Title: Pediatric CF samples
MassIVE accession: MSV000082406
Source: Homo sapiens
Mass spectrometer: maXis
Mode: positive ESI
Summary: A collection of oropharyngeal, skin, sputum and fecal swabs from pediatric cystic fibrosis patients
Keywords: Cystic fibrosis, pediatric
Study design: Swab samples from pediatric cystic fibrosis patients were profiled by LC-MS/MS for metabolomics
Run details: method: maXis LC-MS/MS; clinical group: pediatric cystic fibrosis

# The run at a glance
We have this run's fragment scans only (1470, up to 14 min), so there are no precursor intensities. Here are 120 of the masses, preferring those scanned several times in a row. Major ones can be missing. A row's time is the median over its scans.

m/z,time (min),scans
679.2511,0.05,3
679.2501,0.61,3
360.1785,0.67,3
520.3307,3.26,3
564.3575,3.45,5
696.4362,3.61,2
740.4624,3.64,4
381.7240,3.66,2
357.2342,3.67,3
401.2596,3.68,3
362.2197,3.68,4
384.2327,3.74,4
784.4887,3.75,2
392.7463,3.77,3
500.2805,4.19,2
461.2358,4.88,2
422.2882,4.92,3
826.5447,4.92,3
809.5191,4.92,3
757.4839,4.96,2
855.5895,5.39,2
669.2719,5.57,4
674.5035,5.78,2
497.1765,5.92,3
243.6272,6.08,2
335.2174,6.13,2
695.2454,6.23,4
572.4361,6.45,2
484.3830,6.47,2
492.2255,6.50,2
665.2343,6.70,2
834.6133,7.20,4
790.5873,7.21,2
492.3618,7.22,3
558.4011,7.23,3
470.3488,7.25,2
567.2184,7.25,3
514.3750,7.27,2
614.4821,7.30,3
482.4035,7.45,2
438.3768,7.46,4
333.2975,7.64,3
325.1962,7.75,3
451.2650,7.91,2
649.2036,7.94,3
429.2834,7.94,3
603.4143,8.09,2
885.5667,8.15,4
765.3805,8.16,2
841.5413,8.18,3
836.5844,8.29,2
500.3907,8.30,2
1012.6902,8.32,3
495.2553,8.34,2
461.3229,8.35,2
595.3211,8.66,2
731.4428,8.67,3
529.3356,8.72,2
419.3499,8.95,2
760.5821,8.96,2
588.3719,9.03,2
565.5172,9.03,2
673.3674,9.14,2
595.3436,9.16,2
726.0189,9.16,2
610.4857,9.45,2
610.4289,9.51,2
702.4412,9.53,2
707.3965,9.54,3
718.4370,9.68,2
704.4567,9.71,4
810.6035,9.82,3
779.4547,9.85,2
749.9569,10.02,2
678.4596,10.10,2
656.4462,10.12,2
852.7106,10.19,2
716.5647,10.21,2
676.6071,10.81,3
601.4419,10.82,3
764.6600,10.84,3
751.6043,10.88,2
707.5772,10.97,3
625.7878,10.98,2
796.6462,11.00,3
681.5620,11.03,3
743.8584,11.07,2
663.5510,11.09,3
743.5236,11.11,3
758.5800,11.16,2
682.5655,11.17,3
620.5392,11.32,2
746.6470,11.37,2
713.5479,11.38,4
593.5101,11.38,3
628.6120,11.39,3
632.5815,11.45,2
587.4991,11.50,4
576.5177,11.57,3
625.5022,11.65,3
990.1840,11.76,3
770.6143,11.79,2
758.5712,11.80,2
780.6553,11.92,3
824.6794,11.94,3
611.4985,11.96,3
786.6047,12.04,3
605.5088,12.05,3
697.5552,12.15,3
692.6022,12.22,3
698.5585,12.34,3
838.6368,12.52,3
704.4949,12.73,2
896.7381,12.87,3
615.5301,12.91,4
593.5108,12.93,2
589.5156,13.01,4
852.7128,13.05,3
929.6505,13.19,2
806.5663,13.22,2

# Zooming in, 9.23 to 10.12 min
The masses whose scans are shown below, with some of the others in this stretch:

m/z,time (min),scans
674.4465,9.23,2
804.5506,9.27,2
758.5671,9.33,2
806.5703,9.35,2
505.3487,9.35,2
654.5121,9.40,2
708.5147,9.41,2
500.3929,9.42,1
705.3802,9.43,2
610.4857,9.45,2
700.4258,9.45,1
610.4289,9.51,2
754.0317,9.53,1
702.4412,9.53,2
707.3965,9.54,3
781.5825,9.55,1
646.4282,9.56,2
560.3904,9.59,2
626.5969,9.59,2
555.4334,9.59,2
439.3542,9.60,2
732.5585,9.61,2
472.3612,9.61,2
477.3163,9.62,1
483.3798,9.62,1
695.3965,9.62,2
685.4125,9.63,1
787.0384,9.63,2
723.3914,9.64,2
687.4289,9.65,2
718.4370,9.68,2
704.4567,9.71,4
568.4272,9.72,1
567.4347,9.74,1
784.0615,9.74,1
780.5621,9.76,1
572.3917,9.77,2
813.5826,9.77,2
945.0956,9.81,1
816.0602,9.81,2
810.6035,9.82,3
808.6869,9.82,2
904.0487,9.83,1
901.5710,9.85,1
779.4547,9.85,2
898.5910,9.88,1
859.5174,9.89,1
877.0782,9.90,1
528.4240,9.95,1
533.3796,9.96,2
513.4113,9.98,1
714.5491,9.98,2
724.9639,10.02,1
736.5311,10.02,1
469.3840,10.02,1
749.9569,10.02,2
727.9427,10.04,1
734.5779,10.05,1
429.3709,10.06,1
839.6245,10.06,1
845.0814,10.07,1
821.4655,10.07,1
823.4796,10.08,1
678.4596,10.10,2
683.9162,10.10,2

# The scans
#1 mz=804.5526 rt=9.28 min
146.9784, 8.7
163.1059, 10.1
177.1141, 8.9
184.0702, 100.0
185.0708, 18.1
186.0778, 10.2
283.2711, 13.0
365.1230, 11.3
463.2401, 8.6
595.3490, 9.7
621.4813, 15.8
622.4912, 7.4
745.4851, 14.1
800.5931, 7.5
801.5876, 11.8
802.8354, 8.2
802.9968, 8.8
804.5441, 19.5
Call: Tentative composition C46H79NO8P+.

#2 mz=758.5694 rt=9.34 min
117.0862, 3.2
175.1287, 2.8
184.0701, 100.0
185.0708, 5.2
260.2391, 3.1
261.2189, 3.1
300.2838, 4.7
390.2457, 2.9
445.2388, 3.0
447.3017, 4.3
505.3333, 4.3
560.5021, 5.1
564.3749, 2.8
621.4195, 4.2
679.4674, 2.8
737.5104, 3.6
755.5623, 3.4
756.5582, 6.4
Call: Composition C42H81NO8P+; not identified further. A better scan would help confirm this.

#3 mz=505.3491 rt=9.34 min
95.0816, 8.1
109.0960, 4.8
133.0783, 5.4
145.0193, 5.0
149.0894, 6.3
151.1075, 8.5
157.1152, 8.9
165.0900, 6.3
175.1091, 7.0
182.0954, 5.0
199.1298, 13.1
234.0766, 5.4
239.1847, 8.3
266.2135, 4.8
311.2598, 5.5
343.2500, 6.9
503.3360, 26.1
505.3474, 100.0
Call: Tentative composition C28H50NaO6+. A better scan would help confirm this.

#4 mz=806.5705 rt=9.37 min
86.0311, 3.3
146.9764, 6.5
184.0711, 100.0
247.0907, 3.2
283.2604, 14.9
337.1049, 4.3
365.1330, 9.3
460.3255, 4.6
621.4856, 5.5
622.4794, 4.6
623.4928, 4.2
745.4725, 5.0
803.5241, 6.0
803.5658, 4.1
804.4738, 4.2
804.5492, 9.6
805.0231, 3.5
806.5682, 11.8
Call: Tentative composition C46H81NO8P+.

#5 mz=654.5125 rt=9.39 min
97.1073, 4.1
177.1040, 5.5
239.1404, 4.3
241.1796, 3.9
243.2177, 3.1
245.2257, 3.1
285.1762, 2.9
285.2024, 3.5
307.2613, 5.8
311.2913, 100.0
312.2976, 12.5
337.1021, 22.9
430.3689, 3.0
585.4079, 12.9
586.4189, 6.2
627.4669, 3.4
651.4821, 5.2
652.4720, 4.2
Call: Tentative composition C34H72NO10+. A better scan would help confirm this. Some main peaks are unassigned, so the spectrum may be mixed.

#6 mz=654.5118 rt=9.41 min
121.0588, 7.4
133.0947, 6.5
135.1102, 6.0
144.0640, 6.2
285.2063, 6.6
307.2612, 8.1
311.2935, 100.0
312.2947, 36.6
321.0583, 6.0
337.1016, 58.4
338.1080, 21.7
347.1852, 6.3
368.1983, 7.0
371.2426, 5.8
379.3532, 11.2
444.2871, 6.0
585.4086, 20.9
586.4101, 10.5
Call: Tentative composition C34H72NO10+.

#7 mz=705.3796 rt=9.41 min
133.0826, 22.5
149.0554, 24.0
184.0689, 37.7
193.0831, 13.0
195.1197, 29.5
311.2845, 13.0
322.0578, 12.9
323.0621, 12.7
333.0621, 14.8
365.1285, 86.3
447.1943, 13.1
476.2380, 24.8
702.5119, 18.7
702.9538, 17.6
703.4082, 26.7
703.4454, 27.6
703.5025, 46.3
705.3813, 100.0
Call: Tentative composition C36H58NaO12+. A better scan would help confirm this.

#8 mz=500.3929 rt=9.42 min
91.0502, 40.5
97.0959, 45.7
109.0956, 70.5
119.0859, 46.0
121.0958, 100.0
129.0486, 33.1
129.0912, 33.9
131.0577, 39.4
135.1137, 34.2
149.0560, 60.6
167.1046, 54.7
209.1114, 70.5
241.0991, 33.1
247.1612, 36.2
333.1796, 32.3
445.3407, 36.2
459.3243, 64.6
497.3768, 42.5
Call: Composition C28H54NO6+; not identified further. A better scan would help confirm this.

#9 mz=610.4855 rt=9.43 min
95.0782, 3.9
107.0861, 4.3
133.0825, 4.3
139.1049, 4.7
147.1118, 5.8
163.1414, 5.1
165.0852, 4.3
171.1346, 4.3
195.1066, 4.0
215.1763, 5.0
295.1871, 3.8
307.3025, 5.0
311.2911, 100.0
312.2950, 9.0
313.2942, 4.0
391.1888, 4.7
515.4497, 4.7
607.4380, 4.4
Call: Tentative composition C32H68NO9+. A better scan would help confirm this. Some main peaks are unassigned, so the spectrum may be mixed.

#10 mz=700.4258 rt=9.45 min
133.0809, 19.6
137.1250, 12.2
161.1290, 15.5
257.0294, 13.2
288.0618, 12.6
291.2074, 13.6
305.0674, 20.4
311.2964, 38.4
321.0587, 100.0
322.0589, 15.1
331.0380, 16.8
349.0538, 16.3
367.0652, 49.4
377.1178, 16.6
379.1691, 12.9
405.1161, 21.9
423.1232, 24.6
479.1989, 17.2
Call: Tentative composition C36H62NO12+. A better scan would help confirm this. Confidence 0.73.
Peak assignments:
- 479.1989 C20H33NO12+•
- 379.1691 C27H23O2+
- 367.0652 C16H15O10+
- 349.0538 C16H13O9+
- 321.0587 C15H13O8+
- 305.0674 C18H11NO4+•
- 288.0618 C15H12O6+•
- 257.0294 C10H9O8+

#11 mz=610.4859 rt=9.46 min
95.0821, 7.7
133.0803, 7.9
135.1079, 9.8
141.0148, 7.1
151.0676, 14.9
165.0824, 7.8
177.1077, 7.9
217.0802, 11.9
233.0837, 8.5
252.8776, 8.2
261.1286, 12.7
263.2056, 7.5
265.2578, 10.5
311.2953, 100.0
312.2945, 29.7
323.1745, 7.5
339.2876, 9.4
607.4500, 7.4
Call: Composition C32H68NO9+; not identified further. A better scan would help confirm this.

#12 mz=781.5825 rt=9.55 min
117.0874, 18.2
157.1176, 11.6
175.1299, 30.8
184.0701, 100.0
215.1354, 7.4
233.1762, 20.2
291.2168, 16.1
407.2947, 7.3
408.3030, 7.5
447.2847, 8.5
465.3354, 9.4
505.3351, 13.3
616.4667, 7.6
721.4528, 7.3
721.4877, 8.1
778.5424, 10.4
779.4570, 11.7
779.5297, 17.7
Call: Tentative composition C44H82N2O7P+.

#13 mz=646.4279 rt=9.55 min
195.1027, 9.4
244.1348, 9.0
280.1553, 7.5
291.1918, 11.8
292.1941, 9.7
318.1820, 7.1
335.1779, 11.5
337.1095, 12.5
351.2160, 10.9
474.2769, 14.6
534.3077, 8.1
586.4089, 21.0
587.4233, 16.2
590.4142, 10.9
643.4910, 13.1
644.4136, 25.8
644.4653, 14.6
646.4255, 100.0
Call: Losses from the precursor: C2H4O2 to 586.4089. No formula scored well. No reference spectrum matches.

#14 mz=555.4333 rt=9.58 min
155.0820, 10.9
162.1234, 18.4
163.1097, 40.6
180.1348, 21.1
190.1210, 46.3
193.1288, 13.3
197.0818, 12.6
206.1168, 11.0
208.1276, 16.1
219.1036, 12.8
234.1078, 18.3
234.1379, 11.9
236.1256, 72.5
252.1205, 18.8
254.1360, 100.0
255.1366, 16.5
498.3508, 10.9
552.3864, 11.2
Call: Small ions: 162.1234 C6H16N3O2+. No formula scored well. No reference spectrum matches.

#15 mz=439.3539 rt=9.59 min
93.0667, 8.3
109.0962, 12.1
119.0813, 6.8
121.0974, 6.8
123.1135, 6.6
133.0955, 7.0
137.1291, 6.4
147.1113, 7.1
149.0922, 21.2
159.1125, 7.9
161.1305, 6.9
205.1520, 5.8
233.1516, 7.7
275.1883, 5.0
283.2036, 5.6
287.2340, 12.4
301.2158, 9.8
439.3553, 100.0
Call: Composition C30H47O2+; not identified further. A better scan would help confirm this.

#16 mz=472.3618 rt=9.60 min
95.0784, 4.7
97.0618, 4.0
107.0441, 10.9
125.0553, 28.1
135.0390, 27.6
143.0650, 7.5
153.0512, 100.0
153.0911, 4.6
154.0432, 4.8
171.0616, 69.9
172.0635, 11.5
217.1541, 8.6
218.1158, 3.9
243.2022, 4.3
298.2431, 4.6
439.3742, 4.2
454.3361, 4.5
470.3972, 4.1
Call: Tentative composition C26H50NO6+. Another ion of the same compound would help confirm this. Some main peaks are unassigned, so the spectrum may be mixed.

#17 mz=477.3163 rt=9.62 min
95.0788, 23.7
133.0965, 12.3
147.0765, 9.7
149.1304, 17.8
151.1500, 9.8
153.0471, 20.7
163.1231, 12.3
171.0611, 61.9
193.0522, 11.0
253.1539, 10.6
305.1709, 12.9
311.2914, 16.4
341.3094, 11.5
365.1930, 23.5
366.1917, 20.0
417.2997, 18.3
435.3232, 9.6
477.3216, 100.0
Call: Small ions: 133.0965 C5H13N2O2+. No formula scored well. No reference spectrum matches.

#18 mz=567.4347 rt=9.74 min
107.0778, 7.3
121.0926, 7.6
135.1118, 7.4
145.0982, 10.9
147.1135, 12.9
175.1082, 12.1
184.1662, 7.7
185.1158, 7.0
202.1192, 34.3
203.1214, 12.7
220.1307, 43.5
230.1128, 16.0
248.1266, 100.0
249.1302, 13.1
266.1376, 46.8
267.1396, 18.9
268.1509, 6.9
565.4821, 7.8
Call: Small ions: 135.1118 C5H15N2O2+. No formula scored well. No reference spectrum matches.

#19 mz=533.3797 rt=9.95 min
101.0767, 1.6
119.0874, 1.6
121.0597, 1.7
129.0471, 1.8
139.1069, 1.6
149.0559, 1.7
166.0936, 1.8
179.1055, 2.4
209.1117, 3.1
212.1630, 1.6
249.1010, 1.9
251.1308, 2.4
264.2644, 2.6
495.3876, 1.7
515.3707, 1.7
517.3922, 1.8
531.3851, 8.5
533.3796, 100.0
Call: Tentative composition C30H54NaO6+. Another ion of the same compound would help confirm this.

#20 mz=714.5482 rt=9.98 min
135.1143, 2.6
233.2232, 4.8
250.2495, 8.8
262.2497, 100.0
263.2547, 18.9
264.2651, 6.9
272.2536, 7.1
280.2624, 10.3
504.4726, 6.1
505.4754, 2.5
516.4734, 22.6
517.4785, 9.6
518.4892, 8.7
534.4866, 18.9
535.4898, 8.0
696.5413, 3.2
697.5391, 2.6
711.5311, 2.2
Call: Composition C40H76NO9+; not identified further. A better scan would help confirm this. Some main peaks are unassigned, so the spectrum may be mixed.

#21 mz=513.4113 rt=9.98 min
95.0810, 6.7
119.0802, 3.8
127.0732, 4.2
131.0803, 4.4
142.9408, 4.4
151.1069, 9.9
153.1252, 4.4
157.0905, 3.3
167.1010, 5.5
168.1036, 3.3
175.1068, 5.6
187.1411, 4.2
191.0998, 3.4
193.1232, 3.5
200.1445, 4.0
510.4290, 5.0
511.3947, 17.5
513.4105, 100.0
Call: Small ions: 151.1069 C5H15N2O3+, 131.0803 C5H11N2O2+. No formula scored well. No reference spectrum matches.

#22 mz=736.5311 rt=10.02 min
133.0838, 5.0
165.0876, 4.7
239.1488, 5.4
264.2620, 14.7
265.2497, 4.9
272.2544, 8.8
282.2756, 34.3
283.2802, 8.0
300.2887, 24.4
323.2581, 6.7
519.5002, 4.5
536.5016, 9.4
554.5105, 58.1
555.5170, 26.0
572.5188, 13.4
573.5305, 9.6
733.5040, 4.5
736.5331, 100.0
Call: Tentatively the lipid HexCer 34:2;O3 (C40H75NO9, [M+Na]+). Another ion of the same compound would help confirm this. Confidence 0.66.
Peak assignments:
- 736.5331 precursor
- 554.5105 C34H68NO4+
- 323.2581 C20H35O3+
- 300.2887 C18H38NO2+
- 265.2497 C16H34NaO+
- 239.1488 C10H23O6+
- 165.0876 C8H14NaO2+

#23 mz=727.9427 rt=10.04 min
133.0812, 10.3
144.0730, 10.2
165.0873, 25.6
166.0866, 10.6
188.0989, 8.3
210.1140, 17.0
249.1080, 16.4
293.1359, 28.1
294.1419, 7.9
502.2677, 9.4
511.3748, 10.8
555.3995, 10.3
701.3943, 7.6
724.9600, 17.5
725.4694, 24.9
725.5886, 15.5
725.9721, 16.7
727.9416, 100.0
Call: Small ions: 166.0866 C9H12NO2+. No formula scored well. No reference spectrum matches.

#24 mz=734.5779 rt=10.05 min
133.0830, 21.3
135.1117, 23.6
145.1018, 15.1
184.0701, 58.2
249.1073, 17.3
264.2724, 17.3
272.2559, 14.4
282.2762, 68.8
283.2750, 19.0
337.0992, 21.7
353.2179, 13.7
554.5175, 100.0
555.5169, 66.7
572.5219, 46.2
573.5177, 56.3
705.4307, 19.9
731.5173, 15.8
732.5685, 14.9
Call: Losses from the precursor: C6H12O6 to 554.5175. Small ions: 135.1117 C5H15N2O2+. No formula scored well. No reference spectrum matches.

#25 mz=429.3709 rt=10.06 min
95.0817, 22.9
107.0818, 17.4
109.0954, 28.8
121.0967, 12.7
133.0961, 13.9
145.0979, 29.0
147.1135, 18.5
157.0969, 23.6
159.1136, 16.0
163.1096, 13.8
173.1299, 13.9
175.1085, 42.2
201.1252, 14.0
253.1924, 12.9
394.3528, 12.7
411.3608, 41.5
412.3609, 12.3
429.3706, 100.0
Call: Composition C29H49O2+; not identified further. Some main peaks are unassigned, so the spectrum may be mixed.

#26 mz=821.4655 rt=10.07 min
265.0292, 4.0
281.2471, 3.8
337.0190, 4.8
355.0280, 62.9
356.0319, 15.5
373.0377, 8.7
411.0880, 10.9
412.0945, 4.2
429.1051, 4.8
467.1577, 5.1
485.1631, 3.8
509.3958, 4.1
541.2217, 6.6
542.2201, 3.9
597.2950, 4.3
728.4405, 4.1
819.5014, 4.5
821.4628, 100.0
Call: Tentative composition C42H70NaO14+. A better scan would help confirm this. Confidence 0.75.
Peak assignments:
- 821.4628 precursor
- 541.2217 C24H38NaO12+
- 411.0880 C16H20NaO11+
- 337.0190 C14H9O10+
- 281.2471 C18H33O2+

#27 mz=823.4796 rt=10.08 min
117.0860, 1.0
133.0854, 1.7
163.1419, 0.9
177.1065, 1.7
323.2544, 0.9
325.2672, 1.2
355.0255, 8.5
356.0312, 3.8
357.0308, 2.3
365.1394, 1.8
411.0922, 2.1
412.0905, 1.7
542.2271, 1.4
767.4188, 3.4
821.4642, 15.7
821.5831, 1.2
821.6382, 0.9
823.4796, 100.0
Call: Tentative composition C42H72NaO14+. A better scan would help confirm this.

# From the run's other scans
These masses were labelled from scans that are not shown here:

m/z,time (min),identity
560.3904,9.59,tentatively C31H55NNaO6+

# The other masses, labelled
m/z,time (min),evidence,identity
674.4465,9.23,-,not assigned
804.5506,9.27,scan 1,tentatively C46H79NO8P+
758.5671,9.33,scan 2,probably C42H81NO8P+
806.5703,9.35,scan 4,tentatively C46H81NO8P+
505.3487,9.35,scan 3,tentatively C28H50NaO6+
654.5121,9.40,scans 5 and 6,tentatively C34H72NO10+ (the spectrum may be mixed)
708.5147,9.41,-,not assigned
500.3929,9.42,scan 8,probably C28H54NO6+
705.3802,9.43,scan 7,tentatively C36H58NaO12+
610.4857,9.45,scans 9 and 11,tentatively C32H68NO9+ (the spectrum may be mixed)
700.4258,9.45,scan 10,tentatively C36H62NO12+
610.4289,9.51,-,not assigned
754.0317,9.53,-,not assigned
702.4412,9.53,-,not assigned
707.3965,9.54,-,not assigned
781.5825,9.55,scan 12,tentatively C44H82N2O7P+
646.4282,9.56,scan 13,not assigned
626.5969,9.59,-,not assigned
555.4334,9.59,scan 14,not assigned
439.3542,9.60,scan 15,probably C30H47O2+
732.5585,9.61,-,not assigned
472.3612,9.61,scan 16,tentatively C26H50NO6+ (the spectrum may be mixed)
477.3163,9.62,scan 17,not assigned
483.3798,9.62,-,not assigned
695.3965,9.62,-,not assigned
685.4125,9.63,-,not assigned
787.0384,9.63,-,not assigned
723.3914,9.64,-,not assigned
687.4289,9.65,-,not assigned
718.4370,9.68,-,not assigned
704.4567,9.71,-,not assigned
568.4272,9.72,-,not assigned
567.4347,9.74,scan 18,not assigned
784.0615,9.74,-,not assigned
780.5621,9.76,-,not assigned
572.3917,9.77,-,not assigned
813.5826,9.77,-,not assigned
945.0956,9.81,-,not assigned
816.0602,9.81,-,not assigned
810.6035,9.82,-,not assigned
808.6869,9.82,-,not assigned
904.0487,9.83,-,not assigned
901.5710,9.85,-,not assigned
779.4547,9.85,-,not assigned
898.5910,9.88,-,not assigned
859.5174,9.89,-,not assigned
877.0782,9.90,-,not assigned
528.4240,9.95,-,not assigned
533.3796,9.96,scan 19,tentatively C30H54NaO6+
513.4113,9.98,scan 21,not assigned
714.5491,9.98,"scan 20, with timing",probably [M+H]+ of the molecule that gives 736.5311 (tentatively HexCer 34:2;O3)
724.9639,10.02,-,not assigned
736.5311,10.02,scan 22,"tentatively HexCer 34:2;O3, C40H75NO9 [M+Na]+"
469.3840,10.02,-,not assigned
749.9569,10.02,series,"likely a PEG-type polymer or detergent, in a series 44.026 Da apart in neutral mass"
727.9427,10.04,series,"likely a PEG-type polymer or detergent, in a series 44.026 Da apart in neutral mass"
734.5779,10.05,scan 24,not assigned
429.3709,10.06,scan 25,probably C29H49O2+ (the spectrum may be mixed)
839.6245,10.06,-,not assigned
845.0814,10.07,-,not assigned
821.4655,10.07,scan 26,tentatively C42H70NaO14+
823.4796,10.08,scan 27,tentatively C42H72NaO14+
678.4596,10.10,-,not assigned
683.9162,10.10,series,"likely a PEG-type polymer or detergent, in a series 44.026 Da apart in neutral mass"

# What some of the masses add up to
- At 10.02 min, 2 masses probably come from one molecule, tentatively HexCer 34:2;O3 (C40H75NO9): 736.5311 [M+Na]+ and 714.5491 [M+H]+.